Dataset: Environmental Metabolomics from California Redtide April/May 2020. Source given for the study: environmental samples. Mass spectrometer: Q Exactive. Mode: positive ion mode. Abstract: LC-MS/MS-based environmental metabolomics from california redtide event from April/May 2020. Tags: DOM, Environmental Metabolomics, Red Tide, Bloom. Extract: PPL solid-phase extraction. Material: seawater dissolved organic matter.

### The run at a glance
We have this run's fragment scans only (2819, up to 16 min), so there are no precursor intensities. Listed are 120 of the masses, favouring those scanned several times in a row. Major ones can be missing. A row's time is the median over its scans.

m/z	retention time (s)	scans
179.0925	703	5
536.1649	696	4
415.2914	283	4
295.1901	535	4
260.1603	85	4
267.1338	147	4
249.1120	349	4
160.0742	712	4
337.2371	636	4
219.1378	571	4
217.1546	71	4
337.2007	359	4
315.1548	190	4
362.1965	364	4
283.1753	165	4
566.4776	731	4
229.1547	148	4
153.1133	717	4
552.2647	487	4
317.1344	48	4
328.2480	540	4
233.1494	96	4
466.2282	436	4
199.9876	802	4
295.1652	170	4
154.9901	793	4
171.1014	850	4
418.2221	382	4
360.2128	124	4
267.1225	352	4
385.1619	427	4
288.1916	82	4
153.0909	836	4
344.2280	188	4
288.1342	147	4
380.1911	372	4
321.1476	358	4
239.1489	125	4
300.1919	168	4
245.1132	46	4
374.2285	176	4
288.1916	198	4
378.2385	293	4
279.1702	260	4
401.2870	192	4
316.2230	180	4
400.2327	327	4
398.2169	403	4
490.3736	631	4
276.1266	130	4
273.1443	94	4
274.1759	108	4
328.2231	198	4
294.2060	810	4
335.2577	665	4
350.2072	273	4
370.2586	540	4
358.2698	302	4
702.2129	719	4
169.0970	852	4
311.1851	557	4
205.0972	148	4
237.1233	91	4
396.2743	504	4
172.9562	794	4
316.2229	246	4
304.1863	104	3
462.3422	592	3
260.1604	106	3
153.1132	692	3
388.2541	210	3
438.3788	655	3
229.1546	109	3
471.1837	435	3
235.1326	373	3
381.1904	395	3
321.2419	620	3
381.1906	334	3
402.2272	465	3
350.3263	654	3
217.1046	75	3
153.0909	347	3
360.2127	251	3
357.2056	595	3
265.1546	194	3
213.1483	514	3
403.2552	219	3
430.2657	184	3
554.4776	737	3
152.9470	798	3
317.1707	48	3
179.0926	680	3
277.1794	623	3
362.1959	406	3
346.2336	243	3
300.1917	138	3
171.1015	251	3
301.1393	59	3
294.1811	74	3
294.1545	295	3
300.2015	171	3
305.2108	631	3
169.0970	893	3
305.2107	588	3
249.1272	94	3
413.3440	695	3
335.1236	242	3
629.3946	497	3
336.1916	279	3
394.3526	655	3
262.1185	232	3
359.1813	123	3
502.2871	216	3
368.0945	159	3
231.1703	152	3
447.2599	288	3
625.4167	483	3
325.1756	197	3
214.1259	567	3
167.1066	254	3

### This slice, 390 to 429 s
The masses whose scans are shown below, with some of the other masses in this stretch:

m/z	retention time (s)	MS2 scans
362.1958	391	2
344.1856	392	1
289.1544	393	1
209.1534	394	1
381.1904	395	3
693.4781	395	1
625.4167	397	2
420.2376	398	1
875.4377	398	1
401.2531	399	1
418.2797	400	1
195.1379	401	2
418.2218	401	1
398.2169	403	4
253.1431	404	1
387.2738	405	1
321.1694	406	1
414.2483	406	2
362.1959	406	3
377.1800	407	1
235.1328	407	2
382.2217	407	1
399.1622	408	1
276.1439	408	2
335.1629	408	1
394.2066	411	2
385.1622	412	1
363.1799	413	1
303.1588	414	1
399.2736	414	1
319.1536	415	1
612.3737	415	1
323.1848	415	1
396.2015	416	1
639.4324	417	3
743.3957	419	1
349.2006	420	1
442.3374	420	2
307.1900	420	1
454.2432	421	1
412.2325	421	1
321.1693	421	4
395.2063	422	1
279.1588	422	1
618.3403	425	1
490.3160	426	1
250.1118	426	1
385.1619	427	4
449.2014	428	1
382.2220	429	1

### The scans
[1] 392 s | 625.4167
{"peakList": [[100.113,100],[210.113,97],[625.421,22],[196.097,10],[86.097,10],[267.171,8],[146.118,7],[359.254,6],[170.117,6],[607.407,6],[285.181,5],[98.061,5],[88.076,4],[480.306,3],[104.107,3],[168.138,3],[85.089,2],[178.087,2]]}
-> C32H57N4O8+; most likely C32H56N4O8 as [M+H]+. No structure assigned. Confidence 0.79.
Peaks:
- 86.097 C5H12N+
- 88.076 C4H10NO+
- 98.061 C5H8NO+
- 100.113 C6H14N+
- 146.118 C7H16NO2+
- 170.117 C9H16NO2+
- 196.097 C10H14NO3+
- 210.113 C11H16NO3+
- 267.171 C14H23N2O3+
- 285.181 C14H25N2O4+
- 359.254 C18H35N2O5+
- 607.407 C32H55N4O7+ (loss of H2O)
- 625.421 C32H57N4O8+ precursor

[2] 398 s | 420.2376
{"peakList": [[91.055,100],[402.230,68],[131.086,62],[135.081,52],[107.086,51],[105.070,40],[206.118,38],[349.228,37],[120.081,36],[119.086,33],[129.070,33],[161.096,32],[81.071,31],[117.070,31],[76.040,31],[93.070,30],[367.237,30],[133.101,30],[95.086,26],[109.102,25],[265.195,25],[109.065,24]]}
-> C23H34NO6+; most likely C23H33NO6 as [M+H]+. No structure assigned. Confidence 0.83.
Peaks:
- 76.040 C2H6NO2+
- 81.071 C6H9+
- 91.055 C7H7+
- 93.070 C7H9+
- 95.086 C7H11+
- 105.070 C8H9+
- 107.086 C8H11+
- 109.065 C7H9O+
- 109.102 C8H13+
- 117.070 C9H9+
- 119.086 C9H11+
- 120.081 C8H10N+
- 129.070 C10H9+
- 135.081 C9H11O+
- 161.096 C11H13O+
- 206.118 C12H16NO2+
- 265.195 C20H25+ (loss of C3H9NO6)

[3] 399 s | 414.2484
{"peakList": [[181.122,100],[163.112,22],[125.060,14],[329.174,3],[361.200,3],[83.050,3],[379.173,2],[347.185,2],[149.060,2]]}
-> C21H36NO7+; most likely C21H32O7 as [M+NH4]+. No structure assigned. Confidence 0.76.
Peaks:
- 125.060 C7H9O2+
- 163.112 C11H15O+
- 181.122 C11H17O2+

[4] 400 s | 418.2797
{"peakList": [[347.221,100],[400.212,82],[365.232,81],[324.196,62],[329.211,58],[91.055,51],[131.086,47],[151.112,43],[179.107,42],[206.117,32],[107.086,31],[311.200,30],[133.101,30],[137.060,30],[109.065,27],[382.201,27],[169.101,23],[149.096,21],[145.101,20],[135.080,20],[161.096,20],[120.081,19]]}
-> Composition C21H40NO7+; not identified further. This ion alone may not settle the call. Confidence 0.95.
Peaks:
- 91.055 C7H7+
- 107.086 C8H11+
- 109.065 C7H9O+
- 135.080 C9H11O+
- 137.060 C8H9O2+
- 149.096 C10H13O+
- 151.112 C10H15O+
- 161.096 C11H13O+
- 169.101 C13H13+
- 179.107 C11H15O2+
- 206.117 C12H16NO2+
- 329.211 C21H29O3+
- 347.221 C21H31O4+
- 365.232 C21H33O5+ (loss of 2 H2O + NH3)

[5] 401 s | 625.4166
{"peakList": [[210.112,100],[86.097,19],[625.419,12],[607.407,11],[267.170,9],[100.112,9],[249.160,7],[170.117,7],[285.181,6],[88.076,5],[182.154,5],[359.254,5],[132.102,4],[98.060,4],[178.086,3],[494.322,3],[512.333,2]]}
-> C32H57N4O8+; most likely C32H56N4O8 as [M+H]+. No structure assigned. Confidence 0.81.
Peaks:
- 86.097 C5H12N+
- 88.076 C4H10NO+
- 100.112 C6H14N+
- 132.102 C6H14NO2+
- 170.117 C9H16NO2+
- 182.154 C11H20NO+
- 210.112 C11H16NO3+
- 249.160 C14H21N2O2+
- 267.170 C14H23N2O3+
- 285.181 C14H25N2O4+
- 359.254 C18H35N2O5+
- 607.407 C32H55N4O7+ (loss of H2O)
- 625.419 C32H57N4O8+ precursor

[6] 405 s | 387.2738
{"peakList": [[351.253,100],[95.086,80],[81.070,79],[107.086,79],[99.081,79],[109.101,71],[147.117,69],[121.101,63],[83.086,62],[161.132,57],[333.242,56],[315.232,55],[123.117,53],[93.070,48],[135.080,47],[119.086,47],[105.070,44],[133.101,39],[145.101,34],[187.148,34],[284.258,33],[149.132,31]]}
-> Level 3: related to the [M+H]+ ion of 13,14-dihydro Prostaglandin F1-alpha, CCCCCC(O)CCC1C(O)CC(O)C1CCCCCCC(=O)O, with +CO (+27.9949 Da). Formula C21H38O6, [M+H]+. The formula is firmer than the structure.
Peaks:
- 81.070 C6H9+
- 83.086 C6H11+
- 93.070 C7H9+
- 95.086 C7H11+
- 99.081 C6H11O+
- 105.070 C8H9+
- 107.086 C8H11+
- 109.101 C8H13+
- 119.086 C9H11+
- 123.117 C9H15+
- 135.080 C9H11O+
- 147.117 C11H15+
- 149.132 C11H17+
- 161.132 C12H17+
- 187.148 C14H19+
- 315.232 C21H31O2+
- 333.242 C21H33O3+ (loss of 3 H2O)
- 351.253 C21H35O4+ (loss of 2 H2O)

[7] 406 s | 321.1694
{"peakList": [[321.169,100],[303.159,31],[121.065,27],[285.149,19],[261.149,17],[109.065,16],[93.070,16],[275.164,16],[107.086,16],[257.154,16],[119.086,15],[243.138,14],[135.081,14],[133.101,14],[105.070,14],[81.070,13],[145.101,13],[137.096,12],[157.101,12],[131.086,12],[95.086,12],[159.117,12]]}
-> C18H25O5+; most likely C18H24O5 as [M+H]+. No structure assigned. Confidence 0.73.
Peaks:
- 81.070 C6H9+
- 93.070 C7H9+
- 95.086 C7H11+
- 105.070 C8H9+
- 107.086 C8H11+
- 109.065 C7H9O+
- 119.086 C9H11+
- 121.065 C8H9O+
- 135.081 C9H11O+ (loss of C9H14O4)
- 137.096 C9H13O+ (loss of C9H12O4)
- 157.101 C12H13+ (loss of C6H12O5)
- 159.117 C12H15+ (loss of C6H10O5)
- 243.138 C16H19O2+ (loss of C2H6O3)
- 257.154 C17H21O2+ (loss of CH2O2 + H2O)
- 261.149 C16H21O3+ (loss of C2H4O2)
- 275.164 C17H23O3+ (loss of CH2O2)
- 285.149 C18H21O3+ (loss of 2 H2O)
- 303.159 C18H23O4+ (loss of H2O)
- 321.169 C18H25O5+ precursor

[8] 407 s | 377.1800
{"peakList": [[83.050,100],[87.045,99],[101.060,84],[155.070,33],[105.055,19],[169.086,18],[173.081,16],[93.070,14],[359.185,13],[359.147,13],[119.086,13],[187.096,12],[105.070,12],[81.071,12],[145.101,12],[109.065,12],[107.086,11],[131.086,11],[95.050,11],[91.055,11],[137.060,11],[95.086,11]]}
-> C17H29O9+; most likely C17H28O9 as [M+H]+. No structure assigned. Confidence 0.94.
Peaks:
- 81.071 C6H9+
- 83.050 C5H7O+
- 87.045 C4H7O2+
- 91.055 C7H7+
- 93.070 C7H9+
- 95.050 C6H7O+
- 95.086 C7H11+
- 101.060 C5H9O2+
- 105.055 C4H9O3+
- 105.070 C8H9+
- 107.086 C8H11+
- 109.065 C7H9O+
- 119.086 C9H11+
- 137.060 C8H9O2+
- 155.070 C8H11O3+
- 169.086 C9H13O3+
- 173.081 C8H13O4+
- 187.096 C9H15O4+ (loss of C8H14O5)

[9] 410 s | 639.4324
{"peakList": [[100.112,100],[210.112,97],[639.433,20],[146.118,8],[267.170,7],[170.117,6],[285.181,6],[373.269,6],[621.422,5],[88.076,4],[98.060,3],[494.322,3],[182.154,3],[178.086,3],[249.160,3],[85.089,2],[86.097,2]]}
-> C33H59N4O8+; most likely C33H58N4O8 as [M+H]+. No structure assigned. Confidence 0.84. Likely class: Peptidomimetics.
Peaks:
- 88.076 C4H10NO+
- 100.112 C6H14N+
- 146.118 C7H16NO2+
- 170.117 C9H16NO2+
- 210.112 C11H16NO3+
- 267.170 C14H23N2O3+
- 285.181 C14H25N2O4+
- 373.269 C19H37N2O5+
- 621.422 C33H57N4O7+ (loss of H2O)
- 639.433 C33H59N4O8+ precursor
Possible structures for C33H58N4O8 [M+H]+ (probability):
- Sporidesmolide-I, CC(C)CC1N=C(O)C(C(C)C)N=C(O)C(C(C)C)OC(=O)C(CC(C)C)N(C)C(=O)C(C(C)C)N=C(O)C(C(C)C)OC1=O 0.09
- CC(C)CC1NC(=O)C(C(C)C)NC(=O)CC(C)COC(=O)C(CC(C)C)N(C)C(=O)C(C(C)C)NC(=O)C(C(C)C)OC1=O 0.07
- other 0.84

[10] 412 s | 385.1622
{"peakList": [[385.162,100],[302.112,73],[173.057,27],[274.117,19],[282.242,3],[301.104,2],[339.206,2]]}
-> Tentative composition C20H26NaO6+. Confidence 0.73.
Peaks:
- 173.057 C9H10NaO2+
- 274.117 C14H19NaO4+•
- 302.112 C15H19NaO5+•
- 385.162 C20H26NaO6+ precursor

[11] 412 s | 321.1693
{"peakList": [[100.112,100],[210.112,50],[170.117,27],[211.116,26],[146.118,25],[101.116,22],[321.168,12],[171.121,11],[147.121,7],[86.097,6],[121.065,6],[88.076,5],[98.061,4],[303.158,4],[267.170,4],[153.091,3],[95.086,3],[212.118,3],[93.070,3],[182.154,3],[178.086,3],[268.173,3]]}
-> Composition C18H25O5+; not identified further. This scan alone may not settle the call. Much of the strong signal is not assigned to this ion.

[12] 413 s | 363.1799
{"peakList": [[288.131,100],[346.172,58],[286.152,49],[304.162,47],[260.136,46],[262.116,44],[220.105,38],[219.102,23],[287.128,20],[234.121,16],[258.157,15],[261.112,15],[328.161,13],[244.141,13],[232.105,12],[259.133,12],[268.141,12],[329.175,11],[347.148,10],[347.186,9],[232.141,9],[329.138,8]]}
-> C20H27O6+; most likely C20H26O6 as [M+H]+. No structure assigned. Much of the strong signal is not assigned to this ion.

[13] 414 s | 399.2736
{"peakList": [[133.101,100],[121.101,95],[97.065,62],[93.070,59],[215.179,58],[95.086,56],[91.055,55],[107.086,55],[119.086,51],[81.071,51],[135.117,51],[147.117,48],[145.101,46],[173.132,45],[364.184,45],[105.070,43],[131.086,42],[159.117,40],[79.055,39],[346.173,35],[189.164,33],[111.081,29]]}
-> C22H39O6+; most likely C22H38O6 as [M+H]+. No structure assigned. Confidence 0.77.
Peaks:
- 79.055 C6H7+
- 81.071 C6H9+
- 91.055 C7H7+
- 93.070 C7H9+
- 95.086 C7H11+
- 97.065 C6H9O+
- 105.070 C8H9+
- 107.086 C8H11+
- 111.081 C7H11O+
- 119.086 C9H11+
- 135.117 C10H15+
- 147.117 C11H15+
- 159.117 C12H15+
- 173.132 C13H17+
- 189.164 C14H21+
- 215.179 C16H23+

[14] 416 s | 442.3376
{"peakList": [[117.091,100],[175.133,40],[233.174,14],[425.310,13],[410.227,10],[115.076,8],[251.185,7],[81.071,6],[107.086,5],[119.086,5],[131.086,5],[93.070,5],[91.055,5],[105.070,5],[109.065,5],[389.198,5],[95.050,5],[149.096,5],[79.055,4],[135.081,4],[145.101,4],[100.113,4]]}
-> Likely PPG (7), CC(O)COC(C)COC(C)COC(C)COC(C)COC(C)COC(C)CO (C21H44O8, [M+NH4]+). Confidence 0.71. Likely class: Organooxygen compounds.
Peaks:
- 79.055 C6H7+
- 81.071 C6H9+
- 91.055 C7H7+
- 93.070 C7H9+
- 95.050 C6H7O+
- 105.070 C8H9+
- 107.086 C8H11+
- 109.065 C7H9O+
- 115.076 C6H11O2+
- 117.091 C6H13O2+
- 119.086 C9H11+
- 135.081 C9H11O+
- 149.096 C10H13O+
- 175.133 C9H19O3+
- 233.174 C12H25O4+
- 251.185 C12H27O5+ (loss of C9H21NO3)
- 425.310 C21H45O8+ (loss of NH3)
Possible structures for C21H44O8 [M+NH4]+ (probability):
- PPG (7), CC(O)COC(C)COC(C)COC(C)COC(C)COC(C)COC(C)CO 0.71
- CC(O)COCC(C)OCC(C)OCC(C)OCC(C)OCC(C)OCC(C)O 0.04
- other 0.25

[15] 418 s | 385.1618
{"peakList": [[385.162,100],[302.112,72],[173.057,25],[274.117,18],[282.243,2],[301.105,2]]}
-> Tentative composition C20H26NaO6+. Confidence 0.73.
Peaks:
- 173.057 C9H10NaO2+
- 274.117 C14H19NaO4+•
- 302.112 C15H19NaO5+•
- 385.162 C20H26NaO6+ precursor

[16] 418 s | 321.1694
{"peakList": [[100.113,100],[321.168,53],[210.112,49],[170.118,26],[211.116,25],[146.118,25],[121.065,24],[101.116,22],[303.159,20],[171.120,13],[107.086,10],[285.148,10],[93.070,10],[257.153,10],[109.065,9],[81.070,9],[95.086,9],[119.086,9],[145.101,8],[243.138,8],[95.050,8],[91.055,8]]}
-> Composition C18H25O5+; not identified further. This scan alone may not settle the call. Much of the strong signal is not assigned to this ion.

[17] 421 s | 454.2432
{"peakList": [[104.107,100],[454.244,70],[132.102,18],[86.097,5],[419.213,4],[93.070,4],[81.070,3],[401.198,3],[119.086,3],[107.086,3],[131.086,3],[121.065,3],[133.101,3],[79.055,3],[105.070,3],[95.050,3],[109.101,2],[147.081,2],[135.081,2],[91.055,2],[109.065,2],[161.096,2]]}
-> By mass alone: 132.102 C6H14NO2+, 104.107 C5H14NO+. Commonly read as 104.107 (choline), though other structures fit. Tentative formulas, best first: C23H36NO8+ 0.82.

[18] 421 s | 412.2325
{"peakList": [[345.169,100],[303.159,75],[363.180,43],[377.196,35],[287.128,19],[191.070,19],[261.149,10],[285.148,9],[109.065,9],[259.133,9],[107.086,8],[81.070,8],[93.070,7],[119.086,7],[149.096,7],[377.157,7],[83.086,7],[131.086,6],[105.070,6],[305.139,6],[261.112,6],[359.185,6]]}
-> C21H34NO7+; most likely C21H30O7 as [M+NH4]+. No structure assigned. Confidence 0.90.
Peaks:
- 81.070 C6H9+
- 83.086 C6H11+
- 93.070 C7H9+
- 105.070 C8H9+
- 107.086 C8H11+
- 109.065 C7H9O+
- 119.086 C9H11+
- 149.096 C10H13O+
- 191.070 C11H11O3+
- 261.149 C16H21O3+ (loss of C5H13NO4)
- 285.148 C18H21O3+
- 303.159 C18H23O4+
- 345.169 C20H25O5+
- 359.185 C21H27O5+ (loss of 2 H2O + NH3)
- 363.180 C20H27O6+
- 377.196 C21H29O6+ (loss of H2O + NH3)

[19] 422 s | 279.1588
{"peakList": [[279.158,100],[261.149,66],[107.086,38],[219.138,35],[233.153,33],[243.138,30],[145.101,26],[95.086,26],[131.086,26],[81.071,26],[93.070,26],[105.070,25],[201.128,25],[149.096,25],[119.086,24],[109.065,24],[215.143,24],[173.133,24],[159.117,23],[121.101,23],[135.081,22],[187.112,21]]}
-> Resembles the [M+H-H2O]+ spectrum of Dihydroartemisinin (CC1CCC2C(C)C(O)OC3OC4(C)CCC1C32OO4, m/z 267.1591); the precursor differs by +C. Ion formula C16H23O4+. The scaffold is a hypothesis.
Peaks:
- 81.071 C6H9+ (loss of C10H14O4)
- 93.070 C7H9+ (loss of C9H14O4)
- 95.086 C7H11+ (loss of C9H12O4)
- 105.070 C8H9+ (loss of C8H14O4)
- 107.086 C8H11+ (loss of C8H12O4)
- 109.065 C7H9O+ (loss of C9H14O3)
- 119.086 C9H11+ (loss of C7H12O4)
- 135.081 C9H11O+ (loss of C7H12O3)
- 149.096 C10H13O+ (loss of C6H10O3)
- 159.117 C12H15+ (loss of C4H8O4)
- 173.133 C13H17+ (loss of C3H6O4)
- 201.128 C14H17O+ (loss of C2H6O3)
- 215.143 C15H19O+ (loss of CH2O2 + H2O)
- 219.138 C14H19O2+ (loss of C2H4O2)
- 233.153 C15H21O2+ (loss of CH2O2)
- 243.138 C16H19O2+ (loss of 2 H2O)
- 261.149 C16H21O3+ (loss of H2O)
- 279.158 C16H23O4+ precursor

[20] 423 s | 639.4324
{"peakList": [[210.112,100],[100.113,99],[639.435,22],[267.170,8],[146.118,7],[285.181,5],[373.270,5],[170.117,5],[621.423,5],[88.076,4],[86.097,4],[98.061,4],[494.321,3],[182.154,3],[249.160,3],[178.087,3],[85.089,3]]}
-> C33H59N4O8+; most likely C33H58N4O8 as [M+H]+. No structure assigned. Confidence 0.84. Likely class: Peptidomimetics.
Peaks:
- 100.113 C6H14N+
- 146.118 C7H16NO2+
- 170.117 C9H16NO2+
- 210.112 C11H16NO3+
- 267.170 C14H23N2O3+
- 285.181 C14H25N2O4+
- 373.270 C19H37N2O5+
- 621.423 C33H57N4O7+ (loss of H2O)
- 639.435 C33H59N4O8+ precursor
Possible structures for C33H58N4O8 [M+H]+ (probability):
- Sporidesmolide-I, CC(C)CC1N=C(O)C(C(C)C)N=C(O)C(C(C)C)OC(=O)C(CC(C)C)N(C)C(=O)C(C(C)C)N=C(O)C(C(C)C)OC1=O 0.09
- CC(C)CC1NC(=O)C(C(C)C)NC(=O)CC(C)COC(=O)C(CC(C)C)N(C)C(=O)C(C(C)C)NC(=O)C(C(C)C)OC1=O 0.07
- other 0.84

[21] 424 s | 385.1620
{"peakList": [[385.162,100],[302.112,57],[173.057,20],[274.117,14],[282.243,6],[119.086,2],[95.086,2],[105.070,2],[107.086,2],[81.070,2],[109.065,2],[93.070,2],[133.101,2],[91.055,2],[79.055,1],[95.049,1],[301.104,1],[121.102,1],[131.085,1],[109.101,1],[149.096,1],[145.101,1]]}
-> Tentative composition C20H26NaO6+. Confidence 0.73.
Peaks:
- 173.057 C9H10NaO2+
- 274.117 C14H19NaO4+•
- 302.112 C15H19NaO5+•
- 385.162 C20H26NaO6+ precursor

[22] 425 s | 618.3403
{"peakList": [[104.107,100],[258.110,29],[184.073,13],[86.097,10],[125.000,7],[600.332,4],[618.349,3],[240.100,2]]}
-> C30H53NO10P+; most likely C30H52NO10P as [M+H]+. No structure assigned. Confidence 0.71. Likely class: Glycerophospholipids.
Peaks:
- 86.097 C5H12N+
- 104.107 C5H14NO+
- 125.000 C2H6O4P+
- 184.073 C5H15NO4P+
- 258.110 C8H21NO6P+

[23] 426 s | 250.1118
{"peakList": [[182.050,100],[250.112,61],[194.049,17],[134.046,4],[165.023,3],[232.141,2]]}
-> Composition C11H16N5S+; not identified further. Confidence 1.00.
Peaks:
- 134.046 C5H4N5+ (loss of C6H12S)
- 182.050 C6H8N5S+ (loss of C5H8)
- 194.049 C7H8N5S+ (loss of C4H8)
- 250.112 C11H16N5S+ precursor

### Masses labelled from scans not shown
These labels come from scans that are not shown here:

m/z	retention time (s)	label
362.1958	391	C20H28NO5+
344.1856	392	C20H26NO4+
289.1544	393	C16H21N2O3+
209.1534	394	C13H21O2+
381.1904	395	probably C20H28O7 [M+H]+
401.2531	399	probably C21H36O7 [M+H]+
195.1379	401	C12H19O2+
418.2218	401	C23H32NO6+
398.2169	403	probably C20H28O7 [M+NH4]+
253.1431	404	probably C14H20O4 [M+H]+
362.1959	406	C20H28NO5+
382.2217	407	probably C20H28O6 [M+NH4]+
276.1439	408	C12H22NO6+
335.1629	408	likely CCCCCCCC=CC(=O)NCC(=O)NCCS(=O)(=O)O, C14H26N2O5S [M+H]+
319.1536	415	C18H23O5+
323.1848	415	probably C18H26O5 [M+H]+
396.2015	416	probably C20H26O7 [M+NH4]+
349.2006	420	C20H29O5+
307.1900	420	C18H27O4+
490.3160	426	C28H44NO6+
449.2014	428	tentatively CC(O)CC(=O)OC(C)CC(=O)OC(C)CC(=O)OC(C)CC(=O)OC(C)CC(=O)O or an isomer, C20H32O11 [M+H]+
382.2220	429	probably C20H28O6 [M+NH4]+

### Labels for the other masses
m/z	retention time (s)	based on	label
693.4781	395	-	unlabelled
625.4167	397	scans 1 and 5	probably C32H56N4O8 [M+H]+
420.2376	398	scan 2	probably C23H33NO6 [M+H]+
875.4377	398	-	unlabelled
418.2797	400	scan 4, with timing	probably [M+NH4]+ of the molecule that gives 401.2531 (C21H36O7)
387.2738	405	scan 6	probably C21H38O6 [M+H]+
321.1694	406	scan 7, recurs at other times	probably C18H24O5 [M+H]+ (perhaps background, or a peak's tail)
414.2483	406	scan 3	probably C21H32O7 [M+NH4]+
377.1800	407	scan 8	probably C17H28O9 [M+H]+
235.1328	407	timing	probably [M+H-H2O]+ of the molecule that gives 253.1431 (C14H20O4)
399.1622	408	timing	probably [M+Na]+ of the molecule that gives 377.1800 (C17H28O9)
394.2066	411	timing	probably [M+NH4]+ of the molecule that gives 377.1800 (C17H28O9)
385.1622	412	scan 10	tentatively C20H26NaO6+
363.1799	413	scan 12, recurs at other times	probably C20H26O6 [M+H]+ (the spectrum may be mixed) (perhaps background, or a peak's tail)
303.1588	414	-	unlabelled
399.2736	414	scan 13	probably C22H38O6 [M+H]+
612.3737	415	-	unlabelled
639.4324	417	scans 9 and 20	probably C33H58N4O8 [M+H]+
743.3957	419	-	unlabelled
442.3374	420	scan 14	likely PPG (7), C21H44O8 [M+NH4]+, usually a lab contaminant
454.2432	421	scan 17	unlabelled
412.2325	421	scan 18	probably C21H30O7 [M+NH4]+
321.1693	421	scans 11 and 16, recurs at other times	probably C18H25O5+ (the spectrum may be mixed) (perhaps background, or a peak's tail)
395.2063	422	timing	probably [M+H]+ of the molecule that gives 412.2325 (C21H30O7)
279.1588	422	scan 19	C16H23O4+
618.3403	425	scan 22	probably C30H52NO10P [M+H]+
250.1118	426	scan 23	C11H16N5S+
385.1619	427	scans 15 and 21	tentatively C20H26NaO6+

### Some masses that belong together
- At 399 s, 2 masses probably come from one molecule, C21H36O7: 401.2531 [M+H]+ and 418.2797 [M+NH4]+.
- At 404 s, 2 masses probably come from one molecule, C14H20O4: 253.1431 [M+H]+ and 235.1328 [M+H-H2O]+.
- At 407 s, 3 masses probably come from one molecule, C17H28O9: 377.1800 [M+H]+, 399.1622 [M+Na]+ and 394.2066 [M+NH4]+.
- At 421 s, 2 masses probably come from one molecule, C21H30O7: 412.2325 [M+NH4]+ and 395.2063 [M+H]+.